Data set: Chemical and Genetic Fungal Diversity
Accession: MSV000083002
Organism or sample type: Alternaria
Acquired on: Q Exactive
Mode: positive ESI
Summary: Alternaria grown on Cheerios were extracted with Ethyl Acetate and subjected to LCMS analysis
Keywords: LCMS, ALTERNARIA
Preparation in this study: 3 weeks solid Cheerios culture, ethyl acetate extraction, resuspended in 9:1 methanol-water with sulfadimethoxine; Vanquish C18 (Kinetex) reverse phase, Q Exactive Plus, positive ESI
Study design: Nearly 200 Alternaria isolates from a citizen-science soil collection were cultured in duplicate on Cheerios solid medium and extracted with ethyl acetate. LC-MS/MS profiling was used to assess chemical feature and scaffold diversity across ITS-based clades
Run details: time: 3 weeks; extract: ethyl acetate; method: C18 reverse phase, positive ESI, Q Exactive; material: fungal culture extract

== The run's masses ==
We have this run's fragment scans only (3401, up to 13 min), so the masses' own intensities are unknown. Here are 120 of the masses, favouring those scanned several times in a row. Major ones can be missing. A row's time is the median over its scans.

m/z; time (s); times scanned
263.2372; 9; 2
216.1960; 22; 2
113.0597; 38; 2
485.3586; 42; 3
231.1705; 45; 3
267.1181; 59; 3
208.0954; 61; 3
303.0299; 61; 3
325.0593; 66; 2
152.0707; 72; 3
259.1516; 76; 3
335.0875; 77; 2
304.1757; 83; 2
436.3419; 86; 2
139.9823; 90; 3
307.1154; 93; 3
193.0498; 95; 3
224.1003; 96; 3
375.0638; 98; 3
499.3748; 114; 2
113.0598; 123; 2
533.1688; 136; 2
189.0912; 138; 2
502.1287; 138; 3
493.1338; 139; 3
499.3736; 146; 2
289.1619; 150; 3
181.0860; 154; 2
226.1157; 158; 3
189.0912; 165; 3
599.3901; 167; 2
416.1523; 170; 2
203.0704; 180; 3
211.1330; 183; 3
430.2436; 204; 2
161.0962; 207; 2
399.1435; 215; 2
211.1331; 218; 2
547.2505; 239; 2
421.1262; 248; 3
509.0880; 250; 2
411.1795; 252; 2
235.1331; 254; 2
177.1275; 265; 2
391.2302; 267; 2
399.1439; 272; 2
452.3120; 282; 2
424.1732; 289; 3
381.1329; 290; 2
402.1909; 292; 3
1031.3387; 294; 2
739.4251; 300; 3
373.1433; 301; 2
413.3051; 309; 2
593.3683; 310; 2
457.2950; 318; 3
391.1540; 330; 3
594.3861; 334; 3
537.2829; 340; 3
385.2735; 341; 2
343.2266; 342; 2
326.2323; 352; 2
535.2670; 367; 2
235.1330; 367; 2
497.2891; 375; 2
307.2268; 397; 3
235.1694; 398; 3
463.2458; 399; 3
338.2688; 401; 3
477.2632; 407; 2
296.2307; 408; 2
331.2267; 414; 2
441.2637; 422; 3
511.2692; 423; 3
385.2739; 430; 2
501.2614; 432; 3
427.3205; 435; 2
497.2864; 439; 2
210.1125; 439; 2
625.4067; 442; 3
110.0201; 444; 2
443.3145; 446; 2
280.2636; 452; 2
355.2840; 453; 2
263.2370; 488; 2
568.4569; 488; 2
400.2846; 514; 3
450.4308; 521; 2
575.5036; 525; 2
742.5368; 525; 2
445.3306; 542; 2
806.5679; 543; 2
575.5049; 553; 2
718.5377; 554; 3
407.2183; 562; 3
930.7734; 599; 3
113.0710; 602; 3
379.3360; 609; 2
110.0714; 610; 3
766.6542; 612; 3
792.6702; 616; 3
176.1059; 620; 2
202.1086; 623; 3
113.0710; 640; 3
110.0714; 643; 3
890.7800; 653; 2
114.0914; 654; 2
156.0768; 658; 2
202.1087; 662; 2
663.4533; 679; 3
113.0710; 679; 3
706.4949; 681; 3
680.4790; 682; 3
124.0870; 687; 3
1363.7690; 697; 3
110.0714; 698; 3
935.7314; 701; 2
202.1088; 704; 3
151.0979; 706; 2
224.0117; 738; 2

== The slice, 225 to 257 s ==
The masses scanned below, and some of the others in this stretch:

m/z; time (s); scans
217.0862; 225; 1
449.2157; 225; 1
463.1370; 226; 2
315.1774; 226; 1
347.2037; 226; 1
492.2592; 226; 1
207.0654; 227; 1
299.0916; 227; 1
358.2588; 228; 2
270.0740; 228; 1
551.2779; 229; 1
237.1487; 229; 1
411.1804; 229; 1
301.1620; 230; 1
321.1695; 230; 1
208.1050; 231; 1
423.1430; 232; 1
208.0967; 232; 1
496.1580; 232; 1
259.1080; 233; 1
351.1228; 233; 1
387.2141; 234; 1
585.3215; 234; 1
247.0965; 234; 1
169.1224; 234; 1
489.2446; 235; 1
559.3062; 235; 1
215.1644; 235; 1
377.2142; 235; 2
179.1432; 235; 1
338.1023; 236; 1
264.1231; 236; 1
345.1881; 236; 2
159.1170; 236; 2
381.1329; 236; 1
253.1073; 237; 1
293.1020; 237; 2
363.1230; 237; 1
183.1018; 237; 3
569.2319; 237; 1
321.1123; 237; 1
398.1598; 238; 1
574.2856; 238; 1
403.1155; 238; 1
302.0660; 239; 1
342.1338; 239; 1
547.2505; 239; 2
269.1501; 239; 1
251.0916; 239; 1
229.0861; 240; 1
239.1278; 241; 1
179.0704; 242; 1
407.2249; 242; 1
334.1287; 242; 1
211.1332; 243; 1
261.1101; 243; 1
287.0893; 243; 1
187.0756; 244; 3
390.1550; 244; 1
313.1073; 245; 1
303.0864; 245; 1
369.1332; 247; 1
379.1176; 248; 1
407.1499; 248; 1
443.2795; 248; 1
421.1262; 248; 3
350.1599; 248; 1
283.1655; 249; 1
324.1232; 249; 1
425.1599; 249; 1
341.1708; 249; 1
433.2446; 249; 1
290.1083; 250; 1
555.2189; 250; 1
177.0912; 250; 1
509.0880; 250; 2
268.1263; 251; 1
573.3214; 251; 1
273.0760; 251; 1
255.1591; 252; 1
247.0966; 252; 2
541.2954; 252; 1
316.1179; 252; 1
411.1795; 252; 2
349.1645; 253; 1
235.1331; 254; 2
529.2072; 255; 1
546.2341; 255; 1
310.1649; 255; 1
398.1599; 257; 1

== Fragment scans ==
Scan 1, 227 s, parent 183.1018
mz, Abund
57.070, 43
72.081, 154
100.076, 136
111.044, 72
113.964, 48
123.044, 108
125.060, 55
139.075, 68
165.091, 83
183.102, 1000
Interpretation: The ion is C10H15O3+.
Peak formulas, by exact mass: 183.102 = precursor | 165.091 = C10H13O2+ | 139.075 = C8H11O2+ | 125.060 = C7H9O2+ | 123.044 = C7H7O2+ | 111.044 = C6H7O2+ | 57.070 = C4H9+

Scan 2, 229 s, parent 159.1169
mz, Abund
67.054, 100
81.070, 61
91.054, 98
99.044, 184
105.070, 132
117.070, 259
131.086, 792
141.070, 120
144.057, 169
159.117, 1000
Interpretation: The ion is C12H15+.
Peak formulas, by exact mass: 159.117 = precursor | 131.086 = C10H11+ | 117.070 = C9H9+ | 105.070 = C8H9+ | 91.054 = C7H7+ | 81.070 = C6H9+ | 67.054 = C5H7+

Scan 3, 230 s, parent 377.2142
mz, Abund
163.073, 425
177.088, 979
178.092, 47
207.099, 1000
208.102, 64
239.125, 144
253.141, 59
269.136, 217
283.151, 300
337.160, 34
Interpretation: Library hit: COCN(CO)c1nc(N(COC)COC)nc(N(COC)COC)n1; C14H28N6O6; [M+H]+. A positional isomer or stereoisomer could give the same spectrum.
Peak formulas, by exact mass: 283.151 = C11H19N6O3+ | 207.099 = C8H11N6O+ | 177.088 = C7H9N6+ | 163.073 = C6H7N6+

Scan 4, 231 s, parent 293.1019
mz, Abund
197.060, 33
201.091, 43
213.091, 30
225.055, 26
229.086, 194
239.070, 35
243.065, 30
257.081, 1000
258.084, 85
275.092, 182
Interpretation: Neutral formula C15H16O6 ([M+H]+); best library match Altenuene, SMILES COc1cc(O)c2c(c1)C1=CC(O)C(O)CC1(C)OC2=O.
Peak formulas, by exact mass: 275.092 = C15H15O5+ | 257.081 = C15H13O4+ | 239.070 = C15H11O3+ | 229.086 = C14H13O3+ | 225.055 = C14H9O3+ | 213.091 = C14H13O2+ | 201.091 = C13H13O2+ | 197.060 = C13H9O2+

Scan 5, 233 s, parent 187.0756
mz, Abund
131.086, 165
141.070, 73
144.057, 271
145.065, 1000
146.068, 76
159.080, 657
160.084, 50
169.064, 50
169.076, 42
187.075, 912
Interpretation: The ion is C12H11O2+.
Peak formulas, by exact mass: 187.075 = precursor | 169.064 = C12H9O+ | 159.080 = C11H11O+ | 145.065 = C10H9O+ | 144.057 = C10H8O+• | 141.070 = C11H9+ | 131.086 = C10H11+

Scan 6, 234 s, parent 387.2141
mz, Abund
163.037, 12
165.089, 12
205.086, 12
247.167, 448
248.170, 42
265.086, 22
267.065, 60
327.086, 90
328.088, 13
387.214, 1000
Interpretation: Ion C21H32NaO5+, likely [M+Na]+ of C21H32O5; structure open.
Ranked candidates for C21H32O5 [M+Na]+: Talarolutin B, CC1CC(=O)C2=C(O1)OC1(C)CCC3C(C)(C)C(O)CC(O)C3(C)C1C2 (21%) | Tricycloalternarene 6a, CC(CCC(O)C(C)(C)O)C1=CCC2(C)OC3=C(CC12)C(=O)CCC3O (11%) | Tricycloalternarene E, CC(CO)CCCC(C)C1=CCC2(C)OC3=C(CC12O)C(=O)C(O)CC3 (11%) | Tricycloalternarene 6b, CC(CCC(O)C(C)(C)O)C1=CCC2(C)OC3=C(CC12)C(=O)C(O)CC3 (8%) | not listed (49%)
Peak formulas, by exact mass: 387.214 = precursor | 247.167 = C14H24NaO2+

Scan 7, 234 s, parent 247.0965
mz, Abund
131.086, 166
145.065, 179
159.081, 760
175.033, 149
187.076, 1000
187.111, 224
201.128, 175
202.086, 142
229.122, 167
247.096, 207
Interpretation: The ion is C14H15O4+.
Peak formulas, by exact mass: 247.096 = precursor | 187.076 = C12H11O2+ | 159.081 = C11H11O+ | 145.065 = C10H9O+ | 131.086 = C10H11+

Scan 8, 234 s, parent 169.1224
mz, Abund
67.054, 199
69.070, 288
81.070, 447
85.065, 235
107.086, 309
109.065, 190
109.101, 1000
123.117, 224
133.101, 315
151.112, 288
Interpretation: Ion C10H17O2+, likely [M+H]+ of C10H16O2; structure open.
Ranked candidates for C10H16O2 [M+H]+: Jasmine lactone, CCC=CCC1CCCC(=O)O1 (14%) | UNII-X12NB2ST6R, CCC=CCCC1CCC(=O)O1 (4%) | not listed (82%)
Peak formulas, by exact mass: 151.112 = C10H15O+ | 133.101 = C10H13+ | 123.117 = C9H15+ | 109.101 = C8H13+ | 109.065 = C7H9O+ | 107.086 = C8H11+ | 85.065 = C5H9O+ | 81.070 = C6H9+ | 69.070 = C5H9+ | 67.054 = C5H7+

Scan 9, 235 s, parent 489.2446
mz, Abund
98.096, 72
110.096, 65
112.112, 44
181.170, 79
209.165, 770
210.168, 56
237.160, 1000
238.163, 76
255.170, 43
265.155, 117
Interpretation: Candidate ion formulas, none certain: C22H37N2O10+, score 0.61. Assuming C22H37N2O10+: assigned ions: 265.155 C14H21N2O3+, 255.170 C13H23N2O3+, 237.160 C13H21N2O2+, 209.165 C12H21N2O+, 181.170 C11H21N2+, 112.112 C7H14N+, 110.096 C7H12N+, 98.096 C6H12N+.

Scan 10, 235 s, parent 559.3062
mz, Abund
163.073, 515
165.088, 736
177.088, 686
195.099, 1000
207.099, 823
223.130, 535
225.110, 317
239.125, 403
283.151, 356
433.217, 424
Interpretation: No annotation.

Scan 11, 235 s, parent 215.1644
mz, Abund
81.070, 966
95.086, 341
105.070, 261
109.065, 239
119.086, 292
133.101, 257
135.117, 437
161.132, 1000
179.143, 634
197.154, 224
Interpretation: Ion C12H23O3+, likely [M+H]+ of C12H22O3; structure open.
Peak formulas, by exact mass: 197.154 = C12H21O2+ | 179.143 = C12H19O+ | 161.132 = C12H17+ | 135.117 = C10H15+ | 133.101 = C10H13+ | 119.086 = C9H11+ | 109.065 = C7H9O+ | 105.070 = C8H9+ | 95.086 = C7H11+ | 81.070 = C6H9+

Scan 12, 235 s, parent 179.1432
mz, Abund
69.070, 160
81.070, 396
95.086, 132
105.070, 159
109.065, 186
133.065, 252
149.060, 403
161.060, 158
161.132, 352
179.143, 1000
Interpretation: Elutes with scan 11, and together they fit one molecule, C12H22O3, as [M+H]+ there and [M+H-2H2O]+ here. That would make the ion C12H19O+.
Peak formulas, by exact mass: 179.143 = precursor | 161.132 = C12H17+ | 109.065 = C7H9O+ | 105.070 = C8H9+ | 95.086 = C7H11+ | 81.070 = C6H9+ | 69.070 = C5H9+

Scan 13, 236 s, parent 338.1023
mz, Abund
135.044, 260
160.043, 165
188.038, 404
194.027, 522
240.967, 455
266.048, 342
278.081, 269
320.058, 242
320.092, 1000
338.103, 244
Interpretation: Best ion formula, uncertain: C19H16NO5+. Some main peaks are unassigned, so the spectrum may be mixed.

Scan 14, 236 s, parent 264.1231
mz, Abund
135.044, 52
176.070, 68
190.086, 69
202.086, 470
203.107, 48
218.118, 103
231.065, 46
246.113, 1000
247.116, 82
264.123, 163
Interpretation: Ion C14H18NO4+, likely [M+H]+ of C14H17NO4; structure open.
Peak formulas, by exact mass: 264.123 = precursor | 246.113 = C14H16NO3+ | 218.118 = C13H16NO2+ | 203.107 = C13H15O2+ | 202.086 = C12H12NO2+ | 190.086 = C11H12NO2+ | 176.070 = C10H10NO2+ | 135.044 = C8H7O2+

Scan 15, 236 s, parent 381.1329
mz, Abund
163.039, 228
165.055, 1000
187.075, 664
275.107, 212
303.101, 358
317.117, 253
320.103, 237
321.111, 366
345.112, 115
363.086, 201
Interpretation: The ion is C22H21O6+.
Peak formulas, by exact mass: 345.112 = C22H17O4+ | 317.117 = C21H17O3+ | 303.101 = C20H15O3+ | 275.107 = C19H15O2+ | 187.075 = C12H11O2+ | 165.055 = C9H9O3+ | 163.039 = C9H7O3+

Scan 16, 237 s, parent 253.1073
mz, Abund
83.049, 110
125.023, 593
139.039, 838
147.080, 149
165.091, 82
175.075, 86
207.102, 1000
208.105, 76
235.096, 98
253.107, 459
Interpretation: Ion C13H17O5+, likely [M+H]+ of C13H16O5; structure open.
Peak formulas, by exact mass: 253.107 = precursor | 235.096 = C13H15O4+ | 207.102 = C12H15O3+ | 175.075 = C11H11O2+ | 165.091 = C10H13O2+ | 147.080 = C10H11O+ | 139.039 = C7H7O3+ | 125.023 = C6H5O3+ | 83.049 = C5H7O+

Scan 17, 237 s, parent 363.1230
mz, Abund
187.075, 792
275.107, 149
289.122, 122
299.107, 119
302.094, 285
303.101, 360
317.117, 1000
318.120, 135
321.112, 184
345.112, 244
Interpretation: The ion is C22H19O5+.
Peak formulas, by exact mass: 345.112 = C22H17O4+ | 321.112 = C20H17O4+ | 317.117 = C21H17O3+ | 303.101 = C20H15O3+ | 302.094 = C20H14O3+• | 299.107 = C21H15O2+ | 289.122 = C20H17O2+ | 275.107 = C19H15O2+ | 187.075 = C12H11O2+

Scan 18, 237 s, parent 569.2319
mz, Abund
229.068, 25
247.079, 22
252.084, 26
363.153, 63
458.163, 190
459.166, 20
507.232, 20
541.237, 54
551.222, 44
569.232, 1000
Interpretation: Losses from the precursor: H2O to 551.222, CO to 541.237. Candidate ion formulas, none certain: C30H37N2O7S+, score 0.67. The first would be C30H36N2O7S as [M+H]+. Assuming C30H37N2O7S+: fragments: 551.222 C30H35N2O6S+, 541.237 C29H37N2O6S+, 507.232 C29H35N2O4S+, 458.163 C24H28NO6S+, 363.153 C22H23N2OS+, 252.084 C16H14NS+, 247.079 C14H15O2S+, 229.068 C14H13OS+.

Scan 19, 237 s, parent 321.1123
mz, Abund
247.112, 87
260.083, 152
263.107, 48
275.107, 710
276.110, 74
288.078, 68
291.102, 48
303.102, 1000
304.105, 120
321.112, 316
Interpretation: The ion is C20H17O4+.
Peak formulas, by exact mass: 321.112 = precursor | 303.102 = C20H15O3+ | 291.102 = C19H15O3+ | 275.107 = C19H15O2+ | 263.107 = C18H15O2+ | 260.083 = C18H12O2+• | 247.112 = C18H15O+

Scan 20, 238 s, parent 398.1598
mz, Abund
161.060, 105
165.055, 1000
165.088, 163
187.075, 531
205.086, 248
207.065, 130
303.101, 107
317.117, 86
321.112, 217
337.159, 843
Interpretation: Ion C22H24NO6+, likely [M+NH4]+ of C22H20O6; structure open.
Peak formulas, by exact mass: 321.112 = C20H17O4+ | 317.117 = C21H17O3+ | 303.101 = C20H15O3+ | 207.065 = C11H11O4+ | 205.086 = C12H13O3+ | 187.075 = C12H11O2+ | 165.055 = C9H9O3+ | 161.060 = C10H9O2+

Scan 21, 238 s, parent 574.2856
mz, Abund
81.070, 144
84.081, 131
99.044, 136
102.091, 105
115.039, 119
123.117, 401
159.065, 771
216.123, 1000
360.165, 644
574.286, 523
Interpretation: Best ion formula, uncertain: C27H44NO12+.
Peak formulas, by exact mass: 574.286 = precursor | 360.165 = C16H26NO8+ | 216.123 = C10H18NO4+ | 159.065 = C7H11O4+ | 123.117 = C9H15+ | 115.039 = C5H7O3+ | 102.091 = C5H12NO+ | 99.044 = C5H7O2+ | 84.081 = C5H10N+ | 81.070 = C6H9+

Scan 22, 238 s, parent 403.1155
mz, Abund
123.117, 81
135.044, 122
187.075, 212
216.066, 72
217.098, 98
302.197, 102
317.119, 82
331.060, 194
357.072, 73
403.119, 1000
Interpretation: Comes out with scan 20, and the two masses fit one molecule, C22H20O6, as [M+NH4]+ there and [M+Na]+ here. Going by this scan only: By mass alone: 123.117 C9H15+.

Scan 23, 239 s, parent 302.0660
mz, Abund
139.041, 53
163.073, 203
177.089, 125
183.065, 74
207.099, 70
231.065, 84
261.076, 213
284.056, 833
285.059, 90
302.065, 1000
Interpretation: Ion C15H12NO6+, likely [M+H]+ of C15H11NO6; structure open.
Peak formulas, by exact mass: 302.065 = precursor | 284.056 = C15H10NO5+ | 231.065 = C13H11O4+

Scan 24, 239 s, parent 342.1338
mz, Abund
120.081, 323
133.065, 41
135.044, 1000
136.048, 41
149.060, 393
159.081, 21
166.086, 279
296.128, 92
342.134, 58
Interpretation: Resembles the [M+H]+ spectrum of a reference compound (O=C(Cc1ccc2c(c1)OCCCO2)NC(Cc1ccccc1)C(=O)O, m/z 356.1492); the precursor differs by -CH2. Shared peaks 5, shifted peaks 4. So [M+H]+ of C19H19NO5. The scaffold is a hypothesis.
Peak formulas, by exact mass: 342.134 = precursor | 296.128 = C18H18NO3+ | 166.086 = C9H12NO2+ | 149.060 = C9H9O2+ | 135.044 = C8H7O2+ | 120.081 = C8H10N+

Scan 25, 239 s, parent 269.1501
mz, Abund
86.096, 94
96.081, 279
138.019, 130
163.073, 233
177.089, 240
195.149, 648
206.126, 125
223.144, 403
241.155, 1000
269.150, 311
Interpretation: Ion C13H21N2O4+, likely [M+H]+ of C13H20N2O4; structure open.
Ranked candidates for C13H20N2O4 [M+H]+: Gramipiperazine B, CCC(C)C1NC(=O)C2CCCC(C(=O)O)N2C1=O (25%) | CC(C)CC1NC(=O)C2CCCC(C(=O)O)N2C1=O (in silico) (3%) | not listed (72%)
Peak formulas, by exact mass: 269.150 = precursor | 241.155 = C12H21N2O3+ | 223.144 = C12H19N2O2+ | 195.149 = C11H19N2O+ | 138.019 = C6H4NO3+ | 96.081 = C6H10N+ | 86.096 = C5H12N+

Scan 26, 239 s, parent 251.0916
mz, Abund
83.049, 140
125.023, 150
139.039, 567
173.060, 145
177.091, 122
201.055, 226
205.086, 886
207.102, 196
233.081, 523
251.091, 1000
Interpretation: Ion C13H15O5+, likely [M+H]+ of C13H14O5; structure open.
Peak formulas, by exact mass: 251.091 = precursor | 233.081 = C13H13O4+ | 207.102 = C12H15O3+ | 205.086 = C12H13O3+ | 201.055 = C12H9O3+ | 177.091 = C11H13O2+ | 173.060 = C11H9O2+ | 139.039 = C7H7O3+ | 125.023 = C6H5O3+ | 83.049 = C5H7O+

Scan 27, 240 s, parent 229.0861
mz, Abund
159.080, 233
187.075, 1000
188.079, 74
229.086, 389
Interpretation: The ion is C14H13O3+.
Peak formulas, by exact mass: 229.086 = precursor | 187.075 = C12H11O2+ | 159.080 = C11H11O+

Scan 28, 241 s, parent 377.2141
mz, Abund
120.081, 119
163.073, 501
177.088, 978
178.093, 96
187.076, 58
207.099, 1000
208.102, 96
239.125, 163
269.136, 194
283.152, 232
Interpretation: [M+H]+ of C14H28N6O6; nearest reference COCN(CO)c1nc(N(COC)COC)nc(N(COC)COC)n1, or a close isomer.
Peak formulas, by exact mass: 283.152 = C11H19N6O3+ | 207.099 = C8H11N6O+ | 177.088 = C7H9N6+ | 163.073 = C6H7N6+

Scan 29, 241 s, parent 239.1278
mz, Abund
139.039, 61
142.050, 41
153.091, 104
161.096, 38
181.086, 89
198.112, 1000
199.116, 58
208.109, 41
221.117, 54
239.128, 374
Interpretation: Ion C13H19O4+, likely [M+H]+ of C13H18O4; structure open. Some main peaks are unassigned, so the spectrum may be mixed.

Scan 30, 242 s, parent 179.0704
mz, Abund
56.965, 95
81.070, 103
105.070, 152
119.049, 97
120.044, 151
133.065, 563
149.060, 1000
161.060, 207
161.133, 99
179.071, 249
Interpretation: The ion is C10H11O3+.
Peak formulas, by exact mass: 179.071 = precursor | 161.060 = C10H9O2+ | 149.060 = C9H9O2+ | 133.065 = C9H9O+ | 119.049 = C8H7O+ | 105.070 = C8H9+ | 81.070 = C6H9+

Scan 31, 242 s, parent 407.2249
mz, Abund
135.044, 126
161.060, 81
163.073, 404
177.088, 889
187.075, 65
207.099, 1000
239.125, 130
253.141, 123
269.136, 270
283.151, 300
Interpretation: Ion C15H31N6O7+, likely [M+H]+ of C15H30N6O7; structure open.
Ranked candidates for C15H30N6O7 [M+H]+: COCOCN(COC)c1nc(N(CO)COC)nc(N(COC)COC)n1 (49%) | not listed (51%)
Peak formulas, by exact mass: 207.099 = C8H11N6O+ | 177.088 = C7H9N6+ | 163.073 = C6H7N6+ | 161.060 = C10H9O2+ | 135.044 = C8H7O2+

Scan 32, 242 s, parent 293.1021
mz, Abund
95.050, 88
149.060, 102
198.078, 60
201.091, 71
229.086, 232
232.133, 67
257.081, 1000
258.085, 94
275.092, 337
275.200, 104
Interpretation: C15H16O6, [M+H]+: Altenuene or an isomer (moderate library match). COc1cc(O)c2c(c1)C1=CC(O)C(O)CC1(C)OC2=O.
Peak formulas, by exact mass: 275.092 = C15H15O5+ | 257.081 = C15H13O4+ | 229.086 = C14H13O3+ | 201.091 = C13H13O2+

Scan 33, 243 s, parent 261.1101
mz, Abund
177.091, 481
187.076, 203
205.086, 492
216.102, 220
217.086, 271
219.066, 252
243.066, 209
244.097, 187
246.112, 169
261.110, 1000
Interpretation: Elutes with scan 29, and together they fit one molecule, C13H18O4, as [M+H]+ there and [M+Na]+ here. So this ion is probably C13H18NaO4+.

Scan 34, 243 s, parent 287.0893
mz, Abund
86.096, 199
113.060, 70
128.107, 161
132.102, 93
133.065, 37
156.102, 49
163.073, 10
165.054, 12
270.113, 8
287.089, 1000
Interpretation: By mass alone: 156.102 C8H14NO2+, 132.102 C6H14NO2+, 128.107 C7H14NO+, 113.060 C6H9O2+, 86.096 C5H12N+. Often a marker: 86.096 (leucine or isoleucine immonium); isomers are possible.

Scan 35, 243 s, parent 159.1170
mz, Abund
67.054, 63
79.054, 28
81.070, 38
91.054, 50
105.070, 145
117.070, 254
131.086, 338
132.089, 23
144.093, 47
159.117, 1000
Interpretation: The ion is C12H15+.
Peak formulas, by exact mass: 159.117 = precursor | 144.093 = C11H12+• | 131.086 = C10H11+ | 117.070 = C9H9+ | 105.070 = C8H9+ | 91.054 = C7H7+ | 81.070 = C6H9+ | 79.054 = C6H7+ | 67.054 = C5H7+

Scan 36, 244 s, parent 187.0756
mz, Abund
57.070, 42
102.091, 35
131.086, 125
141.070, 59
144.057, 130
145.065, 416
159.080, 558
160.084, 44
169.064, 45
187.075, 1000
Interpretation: The ion is C12H11O2+.
Peak formulas, by exact mass: 187.075 = precursor | 169.064 = C12H9O+ | 159.080 = C11H11O+ | 145.065 = C10H9O+ | 144.057 = C10H8O+• | 141.070 = C11H9+ | 131.086 = C10H11+

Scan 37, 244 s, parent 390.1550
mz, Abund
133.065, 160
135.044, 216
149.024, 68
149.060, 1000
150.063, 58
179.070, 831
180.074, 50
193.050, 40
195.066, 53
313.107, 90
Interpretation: Ion C20H24NO7+, likely [M+NH4]+ of C20H20O7; structure open.
Peak formulas, by exact mass: 313.107 = C18H17O5+ | 195.066 = C10H11O4+ | 179.070 = C10H11O3+ | 149.060 = C9H9O2+ | 149.024 = C8H5O3+ | 135.044 = C8H7O2+ | 133.065 = C9H9O+

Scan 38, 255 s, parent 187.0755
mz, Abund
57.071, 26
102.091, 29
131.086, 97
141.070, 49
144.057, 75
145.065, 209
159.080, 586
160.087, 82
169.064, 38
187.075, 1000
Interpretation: The ion is C12H11O2+.
Peak formulas, by exact mass: 187.075 = precursor | 169.064 = C12H9O+ | 159.080 = C11H11O+ | 145.065 = C10H9O+ | 144.057 = C10H8O+• | 141.070 = C11H9+ | 131.086 = C10H11+

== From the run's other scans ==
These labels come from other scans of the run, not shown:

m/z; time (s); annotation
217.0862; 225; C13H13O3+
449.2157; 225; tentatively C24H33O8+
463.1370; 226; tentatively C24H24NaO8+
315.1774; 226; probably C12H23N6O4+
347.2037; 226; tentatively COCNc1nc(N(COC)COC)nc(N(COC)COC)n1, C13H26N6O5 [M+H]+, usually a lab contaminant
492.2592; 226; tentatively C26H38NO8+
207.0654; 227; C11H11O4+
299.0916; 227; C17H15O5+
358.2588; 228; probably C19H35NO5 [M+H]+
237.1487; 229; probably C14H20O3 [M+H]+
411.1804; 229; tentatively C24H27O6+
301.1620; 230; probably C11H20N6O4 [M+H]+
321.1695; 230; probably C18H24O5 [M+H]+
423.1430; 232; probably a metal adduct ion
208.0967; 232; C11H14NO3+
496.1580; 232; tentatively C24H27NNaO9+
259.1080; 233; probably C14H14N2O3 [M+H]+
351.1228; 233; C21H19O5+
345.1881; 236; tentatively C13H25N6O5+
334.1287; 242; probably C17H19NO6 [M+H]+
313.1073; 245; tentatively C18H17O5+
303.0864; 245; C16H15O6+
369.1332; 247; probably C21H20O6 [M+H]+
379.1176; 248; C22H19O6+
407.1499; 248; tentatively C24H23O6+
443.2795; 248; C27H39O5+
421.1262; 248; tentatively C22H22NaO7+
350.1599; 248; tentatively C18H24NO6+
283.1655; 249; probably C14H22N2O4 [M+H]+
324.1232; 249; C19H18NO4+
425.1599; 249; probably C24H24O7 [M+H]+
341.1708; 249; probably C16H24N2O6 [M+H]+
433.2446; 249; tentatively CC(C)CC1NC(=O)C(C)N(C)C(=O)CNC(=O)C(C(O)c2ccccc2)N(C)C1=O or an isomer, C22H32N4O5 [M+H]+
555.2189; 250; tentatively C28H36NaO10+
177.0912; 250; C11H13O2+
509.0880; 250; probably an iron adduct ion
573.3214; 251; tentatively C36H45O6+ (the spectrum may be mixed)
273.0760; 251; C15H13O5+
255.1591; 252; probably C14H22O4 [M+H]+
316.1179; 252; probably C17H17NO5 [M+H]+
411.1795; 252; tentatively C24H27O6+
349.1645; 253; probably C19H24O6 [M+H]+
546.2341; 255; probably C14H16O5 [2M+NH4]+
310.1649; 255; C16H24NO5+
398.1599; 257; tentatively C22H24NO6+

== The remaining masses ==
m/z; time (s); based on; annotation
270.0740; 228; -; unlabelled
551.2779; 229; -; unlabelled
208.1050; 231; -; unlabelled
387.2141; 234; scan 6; probably C21H32O5 [M+Na]+
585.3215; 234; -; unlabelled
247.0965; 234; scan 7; C14H15O4+
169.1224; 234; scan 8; probably C10H16O2 [M+H]+
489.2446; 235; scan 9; unlabelled
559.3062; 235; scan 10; unlabelled
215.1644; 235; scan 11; probably C12H22O3 [M+H]+
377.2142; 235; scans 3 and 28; putatively COCN(CO)c1nc(N(COC)COC)nc(N(COC)COC)n1, C14H28N6O6 [M+H]+, usually a lab contaminant
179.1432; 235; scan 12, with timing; probably [M+H-2H2O]+ of the molecule that gives 215.1644 (C12H22O3)
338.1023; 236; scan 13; tentatively C19H16NO5+ (the spectrum may be mixed)
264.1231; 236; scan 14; probably C14H17NO4 [M+H]+
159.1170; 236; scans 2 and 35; C12H15+
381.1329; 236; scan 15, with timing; probably [M+H]+ of the molecule that gives 398.1598 (C22H20O6)
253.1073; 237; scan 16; probably C13H16O5 [M+H]+
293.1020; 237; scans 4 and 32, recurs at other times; putatively Altenuene, C15H16O6 [M+H]+ (perhaps background, or a peak's tail)
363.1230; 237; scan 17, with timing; probably [M+H-H2O]+ of the molecule that gives 398.1598 (C22H20O6)
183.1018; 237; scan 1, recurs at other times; C10H15O3+ (perhaps background, or a peak's tail)
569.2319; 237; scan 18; unlabelled
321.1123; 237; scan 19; C20H17O4+
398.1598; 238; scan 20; probably C22H20O6 [M+NH4]+
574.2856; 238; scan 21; tentatively C27H44NO12+
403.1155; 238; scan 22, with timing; probably [M+Na]+ of the molecule that gives 398.1598 (C22H20O6)
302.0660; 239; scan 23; probably C15H11NO6 [M+H]+
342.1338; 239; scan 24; probably C19H19NO5 [M+H]+
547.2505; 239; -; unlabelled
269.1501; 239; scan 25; probably C13H20N2O4 [M+H]+
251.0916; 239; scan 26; probably C13H14O5 [M+H]+
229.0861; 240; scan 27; C14H13O3+
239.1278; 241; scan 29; probably C13H18O4 [M+H]+ (the spectrum may be mixed)
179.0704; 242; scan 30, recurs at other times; C10H11O3+ (perhaps background, or a peak's tail)
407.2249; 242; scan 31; probably C15H30N6O7 [M+H]+
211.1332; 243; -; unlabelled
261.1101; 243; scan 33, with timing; probably [M+Na]+ of the molecule that gives 239.1278 (C13H18O4)
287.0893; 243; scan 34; unlabelled
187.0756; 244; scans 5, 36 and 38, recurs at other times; C12H11O2+ (perhaps background, or a peak's tail)
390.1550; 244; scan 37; probably C20H20O7 [M+NH4]+
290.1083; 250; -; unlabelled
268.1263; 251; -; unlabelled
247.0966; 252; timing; probably [M+H-H2O]+ of the molecule that gives 546.2341 (C14H16O5)
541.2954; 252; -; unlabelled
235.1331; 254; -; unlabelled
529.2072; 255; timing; probably [2M+H]+ of the molecule that gives 546.2341 (C14H16O5)

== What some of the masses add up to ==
- At 235 s, 2 masses probably come from one molecule, C12H22O3: 215.1644 [M+H]+ and 179.1432 [M+H-2H2O]+.
- At 238 s, 4 masses probably come from one molecule, C22H20O6: 398.1598 [M+NH4]+, 381.1329 [M+H]+, 403.1155 [M+Na]+ and 363.1230 [M+H-H2O]+.
- At 241 s, 2 masses probably come from one molecule, C13H18O4: 239.1278 [M+H]+ and 261.1101 [M+Na]+.
- At 255 s, 3 masses probably come from one molecule, C14H16O5: 546.2341 [2M+NH4]+, 247.0966 [M+H-H2O]+ and 529.2072 [2M+H]+.